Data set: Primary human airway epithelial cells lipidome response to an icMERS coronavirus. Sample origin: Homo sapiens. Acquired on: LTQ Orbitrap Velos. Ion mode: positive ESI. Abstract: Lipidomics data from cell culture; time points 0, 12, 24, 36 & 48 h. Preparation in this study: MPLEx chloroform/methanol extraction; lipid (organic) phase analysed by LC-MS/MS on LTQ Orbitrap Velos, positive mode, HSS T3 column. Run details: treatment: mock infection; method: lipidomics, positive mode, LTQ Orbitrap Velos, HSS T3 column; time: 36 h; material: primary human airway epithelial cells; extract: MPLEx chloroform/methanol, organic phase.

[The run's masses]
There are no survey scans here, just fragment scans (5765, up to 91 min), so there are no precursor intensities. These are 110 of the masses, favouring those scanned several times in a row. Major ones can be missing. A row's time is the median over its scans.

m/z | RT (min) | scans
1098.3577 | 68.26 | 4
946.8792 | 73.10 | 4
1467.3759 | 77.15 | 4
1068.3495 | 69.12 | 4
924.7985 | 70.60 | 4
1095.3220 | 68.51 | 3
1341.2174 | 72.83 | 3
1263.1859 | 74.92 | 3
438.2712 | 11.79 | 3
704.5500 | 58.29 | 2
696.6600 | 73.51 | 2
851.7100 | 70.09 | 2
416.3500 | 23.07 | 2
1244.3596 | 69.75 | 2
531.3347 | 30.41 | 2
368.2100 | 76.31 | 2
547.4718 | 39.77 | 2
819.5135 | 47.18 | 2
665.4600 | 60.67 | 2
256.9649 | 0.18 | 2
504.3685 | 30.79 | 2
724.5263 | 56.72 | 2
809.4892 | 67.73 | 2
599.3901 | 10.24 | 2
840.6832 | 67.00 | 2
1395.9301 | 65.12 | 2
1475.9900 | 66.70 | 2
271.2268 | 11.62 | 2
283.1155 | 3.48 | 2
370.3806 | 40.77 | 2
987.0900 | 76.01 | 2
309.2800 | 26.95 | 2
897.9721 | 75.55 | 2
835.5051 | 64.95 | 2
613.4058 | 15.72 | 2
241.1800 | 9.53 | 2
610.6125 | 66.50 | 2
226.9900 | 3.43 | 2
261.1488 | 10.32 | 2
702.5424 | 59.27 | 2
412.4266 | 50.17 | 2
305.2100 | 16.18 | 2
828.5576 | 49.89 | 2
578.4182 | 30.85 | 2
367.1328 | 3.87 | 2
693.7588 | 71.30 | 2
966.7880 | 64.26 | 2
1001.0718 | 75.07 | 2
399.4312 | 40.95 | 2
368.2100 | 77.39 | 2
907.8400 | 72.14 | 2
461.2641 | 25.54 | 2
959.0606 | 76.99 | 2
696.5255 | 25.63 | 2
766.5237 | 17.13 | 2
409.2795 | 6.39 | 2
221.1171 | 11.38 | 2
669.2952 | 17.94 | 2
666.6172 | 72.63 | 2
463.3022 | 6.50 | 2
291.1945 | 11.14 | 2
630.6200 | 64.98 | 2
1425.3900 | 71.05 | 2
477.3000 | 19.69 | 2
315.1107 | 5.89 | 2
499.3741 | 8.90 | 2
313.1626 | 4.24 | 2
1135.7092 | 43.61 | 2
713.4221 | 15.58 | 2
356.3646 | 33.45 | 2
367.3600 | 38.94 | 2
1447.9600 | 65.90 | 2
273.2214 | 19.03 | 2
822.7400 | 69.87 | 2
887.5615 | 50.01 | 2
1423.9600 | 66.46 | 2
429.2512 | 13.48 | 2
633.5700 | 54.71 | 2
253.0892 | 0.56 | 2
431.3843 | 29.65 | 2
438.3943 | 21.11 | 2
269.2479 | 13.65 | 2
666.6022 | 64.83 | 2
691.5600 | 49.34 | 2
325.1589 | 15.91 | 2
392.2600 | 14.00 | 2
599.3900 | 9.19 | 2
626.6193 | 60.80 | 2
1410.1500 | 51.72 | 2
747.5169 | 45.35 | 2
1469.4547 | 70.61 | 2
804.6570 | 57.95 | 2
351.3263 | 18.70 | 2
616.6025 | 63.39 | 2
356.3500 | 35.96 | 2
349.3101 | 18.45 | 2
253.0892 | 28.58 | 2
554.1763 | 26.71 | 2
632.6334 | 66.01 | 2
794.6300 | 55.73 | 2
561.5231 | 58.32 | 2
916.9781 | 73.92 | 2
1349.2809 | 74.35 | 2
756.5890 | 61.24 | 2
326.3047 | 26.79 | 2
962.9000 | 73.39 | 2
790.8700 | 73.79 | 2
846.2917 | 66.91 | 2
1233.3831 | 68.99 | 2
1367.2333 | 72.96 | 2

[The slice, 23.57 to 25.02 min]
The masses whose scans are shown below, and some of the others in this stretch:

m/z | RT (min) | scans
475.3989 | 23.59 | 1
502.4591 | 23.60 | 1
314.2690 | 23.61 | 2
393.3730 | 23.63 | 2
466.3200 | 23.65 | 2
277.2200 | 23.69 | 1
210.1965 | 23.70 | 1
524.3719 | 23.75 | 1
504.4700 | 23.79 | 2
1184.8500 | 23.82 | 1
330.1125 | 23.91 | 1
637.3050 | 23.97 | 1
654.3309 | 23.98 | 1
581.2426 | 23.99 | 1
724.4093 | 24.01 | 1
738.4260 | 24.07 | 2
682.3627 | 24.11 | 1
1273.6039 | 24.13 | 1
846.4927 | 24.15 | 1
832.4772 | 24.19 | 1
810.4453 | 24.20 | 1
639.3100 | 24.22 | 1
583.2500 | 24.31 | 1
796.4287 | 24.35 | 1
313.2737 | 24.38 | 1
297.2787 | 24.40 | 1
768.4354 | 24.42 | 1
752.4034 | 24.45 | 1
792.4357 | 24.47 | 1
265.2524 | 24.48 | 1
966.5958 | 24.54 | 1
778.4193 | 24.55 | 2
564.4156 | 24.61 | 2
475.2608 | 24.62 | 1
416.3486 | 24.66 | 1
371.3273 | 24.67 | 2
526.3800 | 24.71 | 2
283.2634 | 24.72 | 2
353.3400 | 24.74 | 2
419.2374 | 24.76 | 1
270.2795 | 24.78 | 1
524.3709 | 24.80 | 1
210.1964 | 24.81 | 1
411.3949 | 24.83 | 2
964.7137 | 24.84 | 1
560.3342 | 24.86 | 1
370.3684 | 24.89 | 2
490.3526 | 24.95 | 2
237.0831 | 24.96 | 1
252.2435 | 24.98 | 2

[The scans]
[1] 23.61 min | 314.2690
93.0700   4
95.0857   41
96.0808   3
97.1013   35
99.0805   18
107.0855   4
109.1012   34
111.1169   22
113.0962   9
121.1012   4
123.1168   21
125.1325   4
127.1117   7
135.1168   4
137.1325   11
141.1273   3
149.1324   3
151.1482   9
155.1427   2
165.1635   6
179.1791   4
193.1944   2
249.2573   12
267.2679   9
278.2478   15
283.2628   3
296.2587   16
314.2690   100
Ion C18H36NO3+, likely [M+H]+ of C18H35NO3; structure open.
Peaks: 314.2690 C18H36NO3+ (precursor); 296.2587 C18H34NO2+; 278.2478 C18H32NO+; 193.1944 C14H25+; 179.1791 C13H23+; 165.1635 C12H21+; 155.1427 C10H19O+; 151.1482 C11H19+; 149.1324 C11H17+; 141.1273 C9H17O+; 137.1325 C10H17+; 135.1168 C10H15+; 127.1117 C8H15O+; 125.1325 C9H17+; 123.1168 C9H15+; 121.1012 C9H13+; 113.0962 C7H13O+; 111.1169 C8H15+; 109.1012 C8H13+; 107.0855 C8H11+; 99.0805 C6H11O+; 97.1013 C7H13+; 96.0808 C6H10N+; 95.0857 C7H11+; 93.0700 C7H9+

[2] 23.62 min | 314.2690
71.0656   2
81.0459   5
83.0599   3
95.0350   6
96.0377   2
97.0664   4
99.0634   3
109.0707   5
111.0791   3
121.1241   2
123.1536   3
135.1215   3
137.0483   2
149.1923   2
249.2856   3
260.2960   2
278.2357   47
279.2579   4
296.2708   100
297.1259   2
Ion formula probably C18H36NO3+. Some main peaks are unassigned, so the spectrum may be mixed.

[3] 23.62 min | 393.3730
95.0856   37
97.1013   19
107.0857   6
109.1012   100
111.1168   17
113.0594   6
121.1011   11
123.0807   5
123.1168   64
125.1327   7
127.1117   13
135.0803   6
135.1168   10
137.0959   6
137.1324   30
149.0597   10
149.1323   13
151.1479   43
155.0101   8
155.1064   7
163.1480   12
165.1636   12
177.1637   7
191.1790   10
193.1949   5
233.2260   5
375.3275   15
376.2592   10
Ion formula probably C26H49O2+.
Peaks: 233.2260 C17H29+; 193.1949 C14H25+; 191.1790 C14H23+; 177.1637 C13H21+; 165.1636 C12H21+; 163.1480 C12H19+; 155.1064 C9H15O2+; 151.1479 C11H19+; 149.1323 C11H17+; 137.1324 C10H17+; 137.0959 C9H13O+; 135.1168 C10H15+; 135.0803 C9H11O+; 127.1117 C8H15O+; 125.1327 C9H17+; 123.1168 C9H15+; 123.0807 C8H11O+; 121.1011 C9H13+; 113.0594 C6H9O2+; 111.1168 C8H15+; 109.1012 C8H13+; 107.0857 C8H11+; 97.1013 C7H13+; 95.0856 C7H11+

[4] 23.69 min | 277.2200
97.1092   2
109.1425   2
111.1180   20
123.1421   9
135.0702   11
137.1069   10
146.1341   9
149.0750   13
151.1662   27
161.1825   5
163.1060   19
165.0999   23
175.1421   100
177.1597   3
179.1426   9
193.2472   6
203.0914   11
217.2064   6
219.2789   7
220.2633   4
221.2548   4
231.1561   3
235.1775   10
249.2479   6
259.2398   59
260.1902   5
Not annotated.

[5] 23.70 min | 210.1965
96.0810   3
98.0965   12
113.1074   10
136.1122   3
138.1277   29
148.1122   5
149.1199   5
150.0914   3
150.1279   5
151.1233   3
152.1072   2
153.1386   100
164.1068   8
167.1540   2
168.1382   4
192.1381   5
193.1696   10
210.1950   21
Ion C12H24N3+, likely [M+H]+ of C12H23N3; structure open.
Peaks: 210.1950 C12H24N3+ (precursor); 193.1696 C12H21N2+; 153.1386 C9H17N2+; 150.1279 C10H16N+; 138.1277 C9H16N+; 113.1074 C6H13N2+; 98.0965 C6H12N+

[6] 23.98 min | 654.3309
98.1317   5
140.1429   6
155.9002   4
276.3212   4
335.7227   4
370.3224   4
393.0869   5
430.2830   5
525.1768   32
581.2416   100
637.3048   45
Ion formula probably C33H54NO8P2+.
Peaks: 637.3048 C33H51O8P2+; 581.2416 C29H43O8P2+; 525.1768 C25H35O8P2+; 393.0869 C15H23O8P2+
Possible structures for C33H50O8P2 [M+NH4]+ (probability): CC(C)(C)c1ccc(OP2(=O)OCC3(CO2)COP(=O)(Oc2ccc(C(C)(C)C)cc2C(C)(C)C)OC3)c(C(C)(C)C)c1 (33%); not listed (67%)

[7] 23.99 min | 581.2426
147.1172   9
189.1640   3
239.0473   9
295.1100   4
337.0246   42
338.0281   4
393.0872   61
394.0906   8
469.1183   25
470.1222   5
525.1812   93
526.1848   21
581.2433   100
Losses from the precursor: C4H8 to 525.1812. Fragments with one fitting formula: 147.1172 C11H15+.

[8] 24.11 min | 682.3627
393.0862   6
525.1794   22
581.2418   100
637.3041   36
Tentative formulas, best first: C31H56NO15+ 0.28. Losses from the precursor: C2H7N to 637.3041.

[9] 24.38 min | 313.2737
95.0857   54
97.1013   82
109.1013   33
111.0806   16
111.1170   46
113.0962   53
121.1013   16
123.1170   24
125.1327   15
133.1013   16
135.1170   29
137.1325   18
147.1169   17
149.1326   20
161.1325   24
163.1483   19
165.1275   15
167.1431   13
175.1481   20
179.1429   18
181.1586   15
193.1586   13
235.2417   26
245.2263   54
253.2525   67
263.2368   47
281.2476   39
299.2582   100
Ion C19H37O3+, likely [M+H]+ of C19H36O3; structure open. Likely class: Fatty Acyls.
Peaks: 299.2582 C18H35O3+; 281.2476 C18H33O2+; 263.2368 C18H31O+; 253.2525 C17H33O+; 245.2263 C18H29+; 235.2417 C17H31+; 181.1586 C12H21O+; 167.1431 C11H19O+; 165.1275 C11H17O+; 163.1483 C12H19+; 161.1325 C12H17+; 149.1326 C11H17+; 147.1169 C11H15+; 137.1325 C10H17+; 135.1170 C10H15+; 133.1013 C10H13+; 125.1327 C9H17+; 123.1170 C9H15+; 121.1013 C9H13+; 113.0962 C7H13O+; 111.1170 C8H15+; 111.0806 C7H11O+; 109.1013 C8H13+; 97.1013 C7H13+; 95.0857 C7H11+

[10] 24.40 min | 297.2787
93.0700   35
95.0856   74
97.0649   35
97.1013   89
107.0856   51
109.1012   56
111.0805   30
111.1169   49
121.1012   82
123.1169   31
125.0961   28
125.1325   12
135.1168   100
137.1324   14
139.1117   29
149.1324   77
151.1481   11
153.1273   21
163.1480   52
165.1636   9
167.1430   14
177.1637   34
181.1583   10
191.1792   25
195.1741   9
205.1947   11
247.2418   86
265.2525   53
Ion C19H37O2+, likely [M+H]+ of C19H36O2; structure open. Likely class: Fatty Acyls.
Peaks: 265.2525 C18H33O+; 247.2418 C18H31+; 195.1741 C13H23O+; 181.1583 C12H21O+; 167.1430 C11H19O+; 165.1636 C12H21+; 163.1480 C12H19+; 153.1273 C10H17O+; 151.1481 C11H19+; 149.1324 C11H17+; 139.1117 C9H15O+; 137.1324 C10H17+; 135.1168 C10H15+; 125.1325 C9H17+; 125.0961 C8H13O+; 123.1169 C9H15+; 121.1012 C9H13+; 111.1169 C8H15+; 111.0805 C7H11O+; 109.1012 C8H13+; 107.0856 C8H11+; 97.1013 C7H13+; 97.0649 C6H9O+; 95.0856 C7H11+; 93.0700 C7H9+

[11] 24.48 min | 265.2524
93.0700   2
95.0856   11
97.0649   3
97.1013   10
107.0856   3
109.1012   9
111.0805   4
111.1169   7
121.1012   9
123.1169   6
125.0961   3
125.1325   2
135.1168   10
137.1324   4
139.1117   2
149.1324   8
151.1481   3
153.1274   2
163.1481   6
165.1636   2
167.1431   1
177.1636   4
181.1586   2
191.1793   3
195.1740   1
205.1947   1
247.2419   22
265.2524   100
The ion is C18H33O+. Likely class: Fatty Acyls.
Peaks: 265.2524 C18H33O+ (precursor); 247.2419 C18H31+; 205.1947 C15H25+; 195.1740 C13H23O+; 191.1793 C14H23+; 181.1586 C12H21O+; 177.1636 C13H21+; 167.1431 C11H19O+; 165.1636 C12H21+; 163.1481 C12H19+; 153.1274 C10H17O+; 151.1481 C11H19+; 149.1324 C11H17+; 139.1117 C9H15O+; 137.1324 C10H17+; 135.1168 C10H15+; 125.1325 C9H17+; 125.0961 C8H13O+; 123.1169 C9H15+; 121.1012 C9H13+; 111.1169 C8H15+; 111.0805 C7H11O+; 109.1012 C8H13+; 107.0856 C8H11+; 97.1013 C7H13+; 97.0649 C6H9O+; 95.0856 C7H11+; 93.0700 C7H9+

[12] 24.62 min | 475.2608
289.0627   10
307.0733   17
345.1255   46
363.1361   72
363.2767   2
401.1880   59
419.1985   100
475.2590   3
Tentative formulas, best first: C27H40O5P+ 0.50; C26H39N2O4S+ 0.16; C29H35N2O4+ 0.12. Losses from the precursor: C4H8 to 419.1985.

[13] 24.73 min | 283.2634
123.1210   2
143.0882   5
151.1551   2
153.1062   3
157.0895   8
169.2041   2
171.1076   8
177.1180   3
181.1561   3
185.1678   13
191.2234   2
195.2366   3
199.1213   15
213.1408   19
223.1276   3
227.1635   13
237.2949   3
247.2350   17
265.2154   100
The ion is C18H35O2+. A better scan would help confirm this. Some main peaks are unassigned, so the spectrum may be mixed.

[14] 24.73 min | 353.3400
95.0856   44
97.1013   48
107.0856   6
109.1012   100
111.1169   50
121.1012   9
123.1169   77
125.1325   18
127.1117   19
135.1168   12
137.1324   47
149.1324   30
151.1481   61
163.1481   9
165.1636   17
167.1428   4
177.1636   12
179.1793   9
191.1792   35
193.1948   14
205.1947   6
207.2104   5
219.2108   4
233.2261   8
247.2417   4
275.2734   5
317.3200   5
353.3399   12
Ion C23H45O2+, likely [M+H]+ of C23H44O2; structure open.
Peaks: 353.3399 C23H45O2+ (precursor); 317.3200 C23H41+; 275.2734 C20H35+; 207.2104 C15H27+; 193.1948 C14H25+; 191.1792 C14H23+; 179.1793 C13H23+; 177.1636 C13H21+; 165.1636 C12H21+; 163.1481 C12H19+; 151.1481 C11H19+; 149.1324 C11H17+; 137.1324 C10H17+; 135.1168 C10H15+; 127.1117 C8H15O+; 125.1325 C9H17+; 123.1169 C9H15+; 121.1012 C9H13+; 111.1169 C8H15+; 109.1012 C8H13+; 107.0856 C8H11+; 97.1013 C7H13+; 95.0856 C7H11+

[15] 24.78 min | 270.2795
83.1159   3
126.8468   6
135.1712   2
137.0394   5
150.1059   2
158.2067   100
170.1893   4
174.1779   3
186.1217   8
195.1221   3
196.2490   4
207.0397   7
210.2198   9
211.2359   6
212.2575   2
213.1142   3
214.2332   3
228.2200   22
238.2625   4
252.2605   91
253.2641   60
Ion formula probably C17H36NO+. Some main peaks are unassigned, so the spectrum may be mixed.

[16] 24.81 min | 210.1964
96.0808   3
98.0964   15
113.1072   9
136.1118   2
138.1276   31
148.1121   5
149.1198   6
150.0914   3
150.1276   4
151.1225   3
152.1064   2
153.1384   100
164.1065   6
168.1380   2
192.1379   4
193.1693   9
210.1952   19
Ion C12H24N3+, likely [M+H]+ of C12H23N3; structure open.
Peaks: 210.1952 C12H24N3+ (precursor); 193.1693 C12H21N2+; 153.1384 C9H17N2+; 138.1276 C9H16N+; 113.1072 C6H13N2+; 98.0964 C6H12N+

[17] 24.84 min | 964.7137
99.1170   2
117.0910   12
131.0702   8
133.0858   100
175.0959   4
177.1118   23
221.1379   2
Tentatively CCCCCCCCCCCCCCCCOCCOCCOCCOCCOCCOCCOCCOCCOCCOCCOCCOCCOCCOCCOCCOCCO or a related isomer (C48H98O17, [M+NH4]+). Likely class: Organooxygen compounds.
Peaks: 177.1118 C8H17O4+; 175.0959 C8H15O4+; 133.0858 C6H13O3+; 131.0702 C6H11O3+; 117.0910 C6H13O2+
Possible structures for C48H98O17 [M+NH4]+ (probability): CCCCCCCCCCCCCCCCOCCOCCOCCOCCOCCOCCOCCOCCOCCOCCOCCOCCOCCOCCOCCOCCO (29%); not listed (71%)

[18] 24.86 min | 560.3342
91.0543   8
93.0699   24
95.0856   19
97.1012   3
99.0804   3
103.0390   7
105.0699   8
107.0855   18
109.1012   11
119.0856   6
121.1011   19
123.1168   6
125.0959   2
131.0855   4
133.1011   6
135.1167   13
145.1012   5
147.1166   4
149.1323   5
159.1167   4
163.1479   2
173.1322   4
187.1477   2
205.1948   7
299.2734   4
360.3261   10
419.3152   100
The ion is C28H51NO8P+. Likely class: Glycerophospholipids.
Peaks: 419.3152 C26H43O4+; 360.3261 C24H42NO+; 205.1948 C15H25+; 149.1323 C11H17+; 147.1166 C11H15+; 145.1012 C11H13+; 135.1167 C10H15+; 133.1011 C10H13+; 131.0855 C10H11+; 123.1168 C9H15+; 121.1011 C9H13+; 119.0856 C9H11+; 109.1012 C8H13+; 107.0855 C8H11+; 105.0699 C8H9+; 103.0390 C4H7O3+; 95.0856 C7H11+; 93.0699 C7H9+; 91.0543 C7H7+

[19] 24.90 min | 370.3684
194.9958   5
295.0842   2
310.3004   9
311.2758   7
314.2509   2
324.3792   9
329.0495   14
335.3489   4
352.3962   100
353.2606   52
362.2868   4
Ion formula probably C23H48NO2+. Some main peaks are unassigned, so the spectrum may be mixed.

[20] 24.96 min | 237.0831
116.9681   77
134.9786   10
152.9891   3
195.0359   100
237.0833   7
Reads as inorganic or metal-containing ion.

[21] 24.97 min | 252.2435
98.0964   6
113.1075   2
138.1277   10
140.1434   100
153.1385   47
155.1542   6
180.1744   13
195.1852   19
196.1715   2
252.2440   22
Ion C15H30N3+, likely [M+H]+ of C15H29N3; structure open.
Peaks: 252.2440 C15H30N3+ (precursor); 195.1852 C12H23N2+; 180.1744 C12H22N+; 155.1542 C9H19N2+; 153.1385 C9H17N2+; 140.1434 C9H18N+; 138.1277 C9H16N+; 98.0964 C6H12N+

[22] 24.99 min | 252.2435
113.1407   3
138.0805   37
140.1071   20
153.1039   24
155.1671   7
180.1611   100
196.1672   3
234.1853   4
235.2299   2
Ion C15H30N3+, likely [M+H]+ of C15H29N3; structure open. A better scan would help confirm this.

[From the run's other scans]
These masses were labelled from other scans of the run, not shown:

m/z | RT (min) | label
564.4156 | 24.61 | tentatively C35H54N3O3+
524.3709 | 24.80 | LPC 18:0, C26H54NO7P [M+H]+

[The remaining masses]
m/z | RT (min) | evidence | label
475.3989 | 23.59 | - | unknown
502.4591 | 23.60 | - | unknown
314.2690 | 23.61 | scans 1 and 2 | probably C18H35NO3 [M+H]+
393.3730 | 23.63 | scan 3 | tentatively C26H49O2+
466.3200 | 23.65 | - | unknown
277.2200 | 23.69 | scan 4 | unknown
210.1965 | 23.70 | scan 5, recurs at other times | probably C12H23N3 [M+H]+ (perhaps background, or a peak's tail)
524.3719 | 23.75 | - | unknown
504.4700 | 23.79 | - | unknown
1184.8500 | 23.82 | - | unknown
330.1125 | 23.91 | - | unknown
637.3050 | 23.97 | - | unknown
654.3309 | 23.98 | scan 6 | tentatively C33H54NO8P2+
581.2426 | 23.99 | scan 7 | unknown
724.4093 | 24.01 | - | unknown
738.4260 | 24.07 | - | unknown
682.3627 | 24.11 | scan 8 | unknown
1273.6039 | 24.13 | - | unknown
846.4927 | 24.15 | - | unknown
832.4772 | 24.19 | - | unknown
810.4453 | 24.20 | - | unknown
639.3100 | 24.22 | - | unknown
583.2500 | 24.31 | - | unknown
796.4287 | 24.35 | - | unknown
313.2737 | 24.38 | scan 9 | probably C19H36O3 [M+H]+
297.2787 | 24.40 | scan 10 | probably C19H36O2 [M+H]+
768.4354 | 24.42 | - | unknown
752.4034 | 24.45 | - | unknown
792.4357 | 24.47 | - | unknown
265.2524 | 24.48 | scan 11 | C18H33O+
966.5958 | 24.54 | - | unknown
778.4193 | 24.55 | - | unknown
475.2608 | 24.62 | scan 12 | unknown
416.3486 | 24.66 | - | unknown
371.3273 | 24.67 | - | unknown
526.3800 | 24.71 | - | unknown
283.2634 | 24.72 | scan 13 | probably C18H35O2+ (the spectrum may be mixed)
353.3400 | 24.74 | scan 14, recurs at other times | probably C23H44O2 [M+H]+ (perhaps background, or a peak's tail)
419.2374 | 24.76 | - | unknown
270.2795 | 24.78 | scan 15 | tentatively C17H36NO+ (the spectrum may be mixed)
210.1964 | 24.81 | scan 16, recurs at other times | probably C12H23N3 [M+H]+ (perhaps background, or a peak's tail)
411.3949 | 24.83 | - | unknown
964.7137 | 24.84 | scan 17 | tentatively CCCCCCCCCCCCCCCCOCCOCCOCCOCCOCCOCCOCCOCCOCCOCCOCCOCCOCCOCCOCCOCCO or an isomer, C48H98O17 [M+NH4]+, usually a lab contaminant
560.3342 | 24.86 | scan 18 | C28H51NO8P+
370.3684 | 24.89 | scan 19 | tentatively C23H48NO2+ (the spectrum may be mixed)
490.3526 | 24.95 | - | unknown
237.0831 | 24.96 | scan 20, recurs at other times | probably an inorganic or metal-containing ion (perhaps background, or a peak's tail)
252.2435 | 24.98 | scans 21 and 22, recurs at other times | probably C15H29N3 [M+H]+ (perhaps background, or a peak's tail)